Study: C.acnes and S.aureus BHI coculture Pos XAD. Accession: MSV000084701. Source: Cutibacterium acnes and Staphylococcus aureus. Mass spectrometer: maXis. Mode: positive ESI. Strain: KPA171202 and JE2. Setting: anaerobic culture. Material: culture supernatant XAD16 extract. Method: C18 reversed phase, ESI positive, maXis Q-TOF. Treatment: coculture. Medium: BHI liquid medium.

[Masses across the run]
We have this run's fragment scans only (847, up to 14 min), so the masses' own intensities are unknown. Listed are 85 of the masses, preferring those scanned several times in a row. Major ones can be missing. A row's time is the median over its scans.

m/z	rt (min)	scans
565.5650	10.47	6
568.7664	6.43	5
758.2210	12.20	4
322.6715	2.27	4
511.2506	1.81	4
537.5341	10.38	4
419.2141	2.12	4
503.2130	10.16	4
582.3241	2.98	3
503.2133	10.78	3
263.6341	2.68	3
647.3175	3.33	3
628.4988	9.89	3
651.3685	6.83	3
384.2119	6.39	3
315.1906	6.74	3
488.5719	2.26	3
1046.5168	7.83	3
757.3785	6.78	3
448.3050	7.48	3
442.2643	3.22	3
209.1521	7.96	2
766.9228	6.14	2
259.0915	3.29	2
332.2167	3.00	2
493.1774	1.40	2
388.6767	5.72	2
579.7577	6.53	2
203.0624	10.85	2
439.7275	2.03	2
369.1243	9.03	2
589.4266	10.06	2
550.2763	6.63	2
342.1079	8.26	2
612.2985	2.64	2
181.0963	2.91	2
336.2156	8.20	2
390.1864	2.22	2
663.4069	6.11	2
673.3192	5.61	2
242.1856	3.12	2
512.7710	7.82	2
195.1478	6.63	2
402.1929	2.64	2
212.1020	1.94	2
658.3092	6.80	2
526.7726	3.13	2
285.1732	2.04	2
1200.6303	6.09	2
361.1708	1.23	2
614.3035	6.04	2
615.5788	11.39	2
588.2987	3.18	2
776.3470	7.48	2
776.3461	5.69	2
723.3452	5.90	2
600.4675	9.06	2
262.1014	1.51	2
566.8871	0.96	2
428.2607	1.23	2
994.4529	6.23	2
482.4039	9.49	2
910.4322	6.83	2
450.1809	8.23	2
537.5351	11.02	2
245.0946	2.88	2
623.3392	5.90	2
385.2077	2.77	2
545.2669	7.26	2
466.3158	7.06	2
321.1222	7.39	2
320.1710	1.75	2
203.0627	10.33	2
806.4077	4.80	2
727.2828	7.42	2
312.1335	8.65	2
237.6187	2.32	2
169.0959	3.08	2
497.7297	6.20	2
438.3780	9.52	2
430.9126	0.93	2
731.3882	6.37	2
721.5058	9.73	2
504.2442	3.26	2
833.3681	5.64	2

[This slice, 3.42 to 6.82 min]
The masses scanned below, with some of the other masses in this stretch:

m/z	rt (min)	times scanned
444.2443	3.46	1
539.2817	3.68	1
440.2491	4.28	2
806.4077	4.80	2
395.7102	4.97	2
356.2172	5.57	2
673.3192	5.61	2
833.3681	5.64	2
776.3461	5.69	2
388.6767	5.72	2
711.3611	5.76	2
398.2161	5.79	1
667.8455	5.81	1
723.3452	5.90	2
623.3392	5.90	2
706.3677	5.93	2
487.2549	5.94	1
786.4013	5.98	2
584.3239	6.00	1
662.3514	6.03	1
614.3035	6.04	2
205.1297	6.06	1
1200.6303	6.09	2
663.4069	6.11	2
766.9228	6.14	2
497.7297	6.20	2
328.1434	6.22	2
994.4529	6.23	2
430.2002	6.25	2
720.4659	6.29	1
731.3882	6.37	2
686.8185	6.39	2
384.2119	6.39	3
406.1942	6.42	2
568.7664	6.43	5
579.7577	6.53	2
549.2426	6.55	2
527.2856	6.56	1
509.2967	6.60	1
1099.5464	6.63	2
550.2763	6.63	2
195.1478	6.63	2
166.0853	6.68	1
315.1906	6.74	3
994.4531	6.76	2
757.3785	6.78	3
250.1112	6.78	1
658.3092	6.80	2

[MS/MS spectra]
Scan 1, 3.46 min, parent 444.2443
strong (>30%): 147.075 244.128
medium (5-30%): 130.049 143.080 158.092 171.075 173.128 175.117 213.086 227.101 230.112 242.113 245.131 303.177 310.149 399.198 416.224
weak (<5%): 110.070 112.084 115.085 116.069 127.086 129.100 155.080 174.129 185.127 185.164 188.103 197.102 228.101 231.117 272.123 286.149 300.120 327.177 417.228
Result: Peaks explained: 244.128 C10H18N3O4+, 230.112 C9H16N3O4+, 173.128 C8H17N2O2+, 171.075 C7H11N2O3+, 147.075 C5H11N2O3+, 143.080 C6H11N2O2+. C19H34N5O7+; most likely C19H33N5O7 as [M+H]+. No structure assigned. Confidence 0.93.

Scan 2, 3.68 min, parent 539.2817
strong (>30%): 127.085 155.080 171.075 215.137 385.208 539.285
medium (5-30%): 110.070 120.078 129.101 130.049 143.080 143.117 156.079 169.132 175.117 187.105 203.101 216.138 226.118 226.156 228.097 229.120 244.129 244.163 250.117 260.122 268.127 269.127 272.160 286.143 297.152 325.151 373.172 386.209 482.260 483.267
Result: C24H39N6O8+; most likely C24H38N6O8 as [M+H]+. No structure assigned. Confidence 0.96. Likely class: Polypeptides.
Candidates for C24H38N6O8 [M+H]+, with the chance of each:
- CC(C)C(NC(=O)C1CCCN1C(=O)CNC(=O)C1CC(O)CN1C(=O)C1CCCN1C(=O)CN)C(=O)O (in silico) 0.21
- something else 0.79

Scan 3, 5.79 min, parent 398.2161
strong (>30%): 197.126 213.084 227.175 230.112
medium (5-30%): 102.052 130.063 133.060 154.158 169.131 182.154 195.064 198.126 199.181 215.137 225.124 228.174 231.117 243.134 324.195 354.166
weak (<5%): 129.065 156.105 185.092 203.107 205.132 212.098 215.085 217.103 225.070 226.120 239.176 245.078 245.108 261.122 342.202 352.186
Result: By mass alone: 154.158 C10H20N+, 130.063 C9H8N+. No formula scored well. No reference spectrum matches.

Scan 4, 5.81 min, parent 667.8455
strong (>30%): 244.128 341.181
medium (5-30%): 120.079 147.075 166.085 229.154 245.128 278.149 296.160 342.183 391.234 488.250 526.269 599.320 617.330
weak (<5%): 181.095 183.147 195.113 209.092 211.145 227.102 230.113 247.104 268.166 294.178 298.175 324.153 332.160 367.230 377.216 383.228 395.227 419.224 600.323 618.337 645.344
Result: By mass alone: 147.075 C5H11N2O3+, 120.079 C8H10N+. No formula scored well. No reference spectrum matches.

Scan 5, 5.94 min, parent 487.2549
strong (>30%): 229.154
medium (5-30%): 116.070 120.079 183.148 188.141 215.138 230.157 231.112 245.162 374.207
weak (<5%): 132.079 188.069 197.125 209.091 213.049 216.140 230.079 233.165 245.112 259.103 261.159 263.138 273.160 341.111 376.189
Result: C25H35N4O6+; most likely C25H34N4O6 as [M+H]+. No structure assigned. Confidence 0.76.

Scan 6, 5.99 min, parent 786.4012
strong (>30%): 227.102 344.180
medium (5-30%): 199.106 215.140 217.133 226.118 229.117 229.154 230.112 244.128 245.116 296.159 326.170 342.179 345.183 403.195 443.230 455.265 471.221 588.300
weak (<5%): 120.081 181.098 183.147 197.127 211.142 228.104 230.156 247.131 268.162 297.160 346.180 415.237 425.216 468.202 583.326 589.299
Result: Assigned product ions: 245.116 C15H17O3+, 229.154 C11H21N2O3+, 227.102 C11H11N6+. C38H56N7O11+; most likely C38H55N7O11 as [M+H]+. No structure assigned. Confidence 0.80.

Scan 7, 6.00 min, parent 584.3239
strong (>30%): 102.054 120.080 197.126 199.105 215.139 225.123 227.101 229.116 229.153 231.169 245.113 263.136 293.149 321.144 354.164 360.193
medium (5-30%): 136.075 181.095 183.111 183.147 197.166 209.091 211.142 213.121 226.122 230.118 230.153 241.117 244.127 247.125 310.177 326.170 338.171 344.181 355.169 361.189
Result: By mass alone: 136.075 C8H10NO+, 120.080 C8H10N+, 102.054 C4H8NO2+. Often a marker: 136.075 (tyrosine immonium), 120.080 (phenylalanine immonium); isomers are possible. No formula scored well. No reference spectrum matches.

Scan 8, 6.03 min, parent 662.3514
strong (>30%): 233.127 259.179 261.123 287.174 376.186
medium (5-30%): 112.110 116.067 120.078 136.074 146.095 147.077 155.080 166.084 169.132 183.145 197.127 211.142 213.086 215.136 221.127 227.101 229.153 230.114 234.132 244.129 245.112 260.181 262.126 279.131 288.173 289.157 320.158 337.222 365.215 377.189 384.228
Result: By mass alone: 146.095 C10H12N+, 112.110 C7H14N+. No formula scored well. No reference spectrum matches.

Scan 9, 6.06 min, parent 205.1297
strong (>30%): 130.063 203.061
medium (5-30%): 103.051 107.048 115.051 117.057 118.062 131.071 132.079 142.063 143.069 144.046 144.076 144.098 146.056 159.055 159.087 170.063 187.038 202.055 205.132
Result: Mass differences fit C2H6O to 159.087. Best ion formula, uncertain: C10H18N2NaO+. This ion alone may not settle the call.

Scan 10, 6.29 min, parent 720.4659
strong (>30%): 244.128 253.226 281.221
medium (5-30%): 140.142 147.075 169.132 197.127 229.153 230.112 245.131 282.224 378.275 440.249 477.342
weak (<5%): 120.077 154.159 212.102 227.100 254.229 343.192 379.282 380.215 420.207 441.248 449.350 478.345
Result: By mass alone: 147.075 C5H11N2O3+, 140.142 C9H18N+. No formula scored well. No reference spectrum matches.

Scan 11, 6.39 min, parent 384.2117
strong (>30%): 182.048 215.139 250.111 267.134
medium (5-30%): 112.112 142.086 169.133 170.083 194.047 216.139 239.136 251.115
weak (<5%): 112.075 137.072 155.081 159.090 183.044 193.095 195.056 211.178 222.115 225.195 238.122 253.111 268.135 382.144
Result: Best ion formula, uncertain: C18H30N3O6+. A better scan would help confirm this.

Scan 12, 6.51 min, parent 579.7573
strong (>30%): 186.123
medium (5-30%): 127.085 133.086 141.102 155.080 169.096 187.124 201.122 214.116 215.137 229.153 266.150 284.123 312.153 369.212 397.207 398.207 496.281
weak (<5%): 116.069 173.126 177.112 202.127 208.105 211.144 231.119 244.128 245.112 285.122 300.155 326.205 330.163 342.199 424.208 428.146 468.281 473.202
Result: By mass alone: 155.080 C7H11N2O2+, 141.102 C7H13N2O+. No formula scored well. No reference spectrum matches.

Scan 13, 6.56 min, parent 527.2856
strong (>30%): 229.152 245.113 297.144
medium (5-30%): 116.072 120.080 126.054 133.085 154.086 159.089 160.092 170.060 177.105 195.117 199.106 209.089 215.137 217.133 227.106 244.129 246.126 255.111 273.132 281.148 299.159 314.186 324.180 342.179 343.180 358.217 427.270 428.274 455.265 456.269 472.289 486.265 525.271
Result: By mass alone: 126.054 C6H8NO2+, 120.080 C8H10N+. No formula scored well. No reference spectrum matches.

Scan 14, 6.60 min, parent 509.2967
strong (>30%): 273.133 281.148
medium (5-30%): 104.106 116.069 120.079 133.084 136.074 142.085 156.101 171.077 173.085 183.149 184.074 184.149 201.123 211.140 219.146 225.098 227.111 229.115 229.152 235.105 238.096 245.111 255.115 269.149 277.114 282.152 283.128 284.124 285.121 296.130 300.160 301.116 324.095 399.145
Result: By mass alone: 156.101 C8H14NO2+, 120.079 C8H10N+, 116.069 C5H10NO2+, 104.106 C5H14NO+. Often a marker: 120.079 (phenylalanine immonium); isomers are possible. No formula scored well. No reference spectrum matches.

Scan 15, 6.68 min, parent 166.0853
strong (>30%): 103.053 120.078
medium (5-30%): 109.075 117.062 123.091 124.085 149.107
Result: Mass differences fit CH2O2 to 120.078. Composition C9H12NO2+; not identified further. A better scan would help confirm this. Confidence 0.96.

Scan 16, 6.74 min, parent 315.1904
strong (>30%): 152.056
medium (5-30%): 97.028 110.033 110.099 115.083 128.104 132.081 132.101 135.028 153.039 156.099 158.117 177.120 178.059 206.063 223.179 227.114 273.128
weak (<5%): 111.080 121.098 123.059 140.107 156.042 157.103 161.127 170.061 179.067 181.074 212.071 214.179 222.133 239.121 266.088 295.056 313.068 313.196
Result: By mass alone: 158.117 C8H16NO2+, 132.101 C6H14NO2+, 110.033 C4H4N3O+, 97.028 C5H5O2+. No formula scored well. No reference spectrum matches.

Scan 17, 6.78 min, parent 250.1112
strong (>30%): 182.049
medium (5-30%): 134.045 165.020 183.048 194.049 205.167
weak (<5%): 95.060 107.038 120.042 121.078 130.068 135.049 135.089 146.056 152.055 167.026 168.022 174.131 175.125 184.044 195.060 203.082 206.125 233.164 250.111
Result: Mass differences fit C5H8 to 182.049. Tentatively N-(3-methylbut-2-enyl)-2-methylsulfanyl-7H-purin-6-amine, CSc1nc(NCC=C(C)C)c2[nH]cnc2n1 (C11H15N5S, [M+H]+). A better scan would help confirm this. Confidence 0.53.
Candidates for C11H15N5S [M+H]+, with the chance of each:
- N-(3-methylbut-2-enyl)-2-methylsulfanyl-7H-purin-6-amine, CSc1nc(NCC=C(C)C)c2[nH]cnc2n1 0.53
- something else 0.47

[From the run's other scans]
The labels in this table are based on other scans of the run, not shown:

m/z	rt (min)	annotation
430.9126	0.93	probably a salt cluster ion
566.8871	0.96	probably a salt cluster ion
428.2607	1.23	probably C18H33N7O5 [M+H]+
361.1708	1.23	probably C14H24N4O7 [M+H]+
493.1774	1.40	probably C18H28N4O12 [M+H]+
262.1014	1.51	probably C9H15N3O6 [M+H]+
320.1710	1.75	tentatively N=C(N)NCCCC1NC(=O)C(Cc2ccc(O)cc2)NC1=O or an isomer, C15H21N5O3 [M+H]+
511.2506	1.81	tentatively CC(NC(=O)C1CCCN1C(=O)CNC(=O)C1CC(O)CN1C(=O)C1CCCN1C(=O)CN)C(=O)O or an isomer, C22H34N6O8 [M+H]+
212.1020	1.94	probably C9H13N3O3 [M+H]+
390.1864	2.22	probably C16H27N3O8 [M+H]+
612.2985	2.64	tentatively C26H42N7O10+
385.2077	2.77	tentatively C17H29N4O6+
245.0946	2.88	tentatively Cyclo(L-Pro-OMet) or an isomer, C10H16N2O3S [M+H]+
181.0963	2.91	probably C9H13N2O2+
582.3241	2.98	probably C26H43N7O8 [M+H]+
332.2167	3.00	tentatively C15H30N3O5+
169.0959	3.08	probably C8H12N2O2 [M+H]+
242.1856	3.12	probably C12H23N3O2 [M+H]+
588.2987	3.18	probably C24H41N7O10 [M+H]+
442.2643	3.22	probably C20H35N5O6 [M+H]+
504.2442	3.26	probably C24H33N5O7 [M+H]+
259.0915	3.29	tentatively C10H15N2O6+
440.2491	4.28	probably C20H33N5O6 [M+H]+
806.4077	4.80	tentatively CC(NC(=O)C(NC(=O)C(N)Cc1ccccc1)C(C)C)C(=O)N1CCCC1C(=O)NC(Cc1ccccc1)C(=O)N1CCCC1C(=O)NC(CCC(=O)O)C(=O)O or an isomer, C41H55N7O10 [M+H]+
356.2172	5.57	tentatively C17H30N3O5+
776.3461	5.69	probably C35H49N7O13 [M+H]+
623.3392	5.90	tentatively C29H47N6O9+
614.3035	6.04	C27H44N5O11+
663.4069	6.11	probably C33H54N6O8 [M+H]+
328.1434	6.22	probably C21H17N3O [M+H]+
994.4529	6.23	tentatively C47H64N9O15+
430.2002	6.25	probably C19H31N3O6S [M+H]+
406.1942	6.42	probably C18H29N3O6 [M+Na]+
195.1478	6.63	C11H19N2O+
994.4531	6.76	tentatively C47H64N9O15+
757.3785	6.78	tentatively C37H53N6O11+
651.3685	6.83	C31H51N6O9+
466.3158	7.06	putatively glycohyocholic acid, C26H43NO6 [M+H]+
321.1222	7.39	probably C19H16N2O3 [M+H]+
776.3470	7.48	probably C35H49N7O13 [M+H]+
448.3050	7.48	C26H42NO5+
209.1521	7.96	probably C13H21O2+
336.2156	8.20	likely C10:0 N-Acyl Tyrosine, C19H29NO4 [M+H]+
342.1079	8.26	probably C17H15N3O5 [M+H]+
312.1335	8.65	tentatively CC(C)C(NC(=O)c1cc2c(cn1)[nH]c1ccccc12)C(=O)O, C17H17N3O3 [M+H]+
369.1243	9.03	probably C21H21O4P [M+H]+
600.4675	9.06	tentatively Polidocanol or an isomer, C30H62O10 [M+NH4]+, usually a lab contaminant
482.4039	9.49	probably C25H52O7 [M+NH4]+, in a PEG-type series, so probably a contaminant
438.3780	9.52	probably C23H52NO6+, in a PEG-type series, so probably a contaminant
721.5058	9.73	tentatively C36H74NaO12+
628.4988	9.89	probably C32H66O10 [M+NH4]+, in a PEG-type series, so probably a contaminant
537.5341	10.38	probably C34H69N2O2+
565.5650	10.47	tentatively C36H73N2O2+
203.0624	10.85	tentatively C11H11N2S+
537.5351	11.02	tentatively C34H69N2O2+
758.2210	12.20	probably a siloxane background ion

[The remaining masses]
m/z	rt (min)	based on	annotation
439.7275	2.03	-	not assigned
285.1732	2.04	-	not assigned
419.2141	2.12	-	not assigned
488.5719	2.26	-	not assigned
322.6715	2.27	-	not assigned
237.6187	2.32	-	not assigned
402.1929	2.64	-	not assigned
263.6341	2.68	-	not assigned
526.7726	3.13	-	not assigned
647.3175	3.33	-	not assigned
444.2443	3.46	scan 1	probably C19H33N5O7 [M+H]+
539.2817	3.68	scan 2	probably C24H38N6O8 [M+H]+
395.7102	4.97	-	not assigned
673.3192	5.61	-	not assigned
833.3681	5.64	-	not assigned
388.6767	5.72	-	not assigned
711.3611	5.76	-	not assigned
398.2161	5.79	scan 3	not assigned
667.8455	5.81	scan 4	not assigned
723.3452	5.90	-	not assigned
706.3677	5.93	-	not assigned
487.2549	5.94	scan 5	probably C25H34N4O6 [M+H]+
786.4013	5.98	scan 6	probably C38H55N7O11 [M+H]+
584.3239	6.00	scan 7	not assigned
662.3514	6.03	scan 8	not assigned
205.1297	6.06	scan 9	tentatively C10H18N2NaO+
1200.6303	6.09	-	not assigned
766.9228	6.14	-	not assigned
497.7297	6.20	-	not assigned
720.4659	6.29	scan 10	not assigned
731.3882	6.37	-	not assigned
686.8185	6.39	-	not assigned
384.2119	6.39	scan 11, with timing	probably [M+H]+ of the molecule that gives 406.1942 (C18H29N3O6)
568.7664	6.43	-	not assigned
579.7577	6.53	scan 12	not assigned
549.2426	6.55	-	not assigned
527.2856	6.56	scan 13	not assigned
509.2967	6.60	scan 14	not assigned
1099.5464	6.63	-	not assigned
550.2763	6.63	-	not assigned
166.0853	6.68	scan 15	probably C9H12NO2+
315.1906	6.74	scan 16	not assigned
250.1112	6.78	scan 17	tentatively N-(3-methylbut-2-enyl)-2-methylsulfanyl-7H-purin-6-amine, C11H15N5S [M+H]+
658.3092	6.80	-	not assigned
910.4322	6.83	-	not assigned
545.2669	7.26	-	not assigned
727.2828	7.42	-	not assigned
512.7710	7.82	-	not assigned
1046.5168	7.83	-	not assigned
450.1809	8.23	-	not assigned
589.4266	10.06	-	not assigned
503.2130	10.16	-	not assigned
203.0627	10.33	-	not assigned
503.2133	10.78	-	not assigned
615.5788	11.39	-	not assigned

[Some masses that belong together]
- At 6.42 min, 2 masses probably come from one molecule, C18H29N3O6: 406.1942 [M+Na]+ and 384.2119 [M+H]+.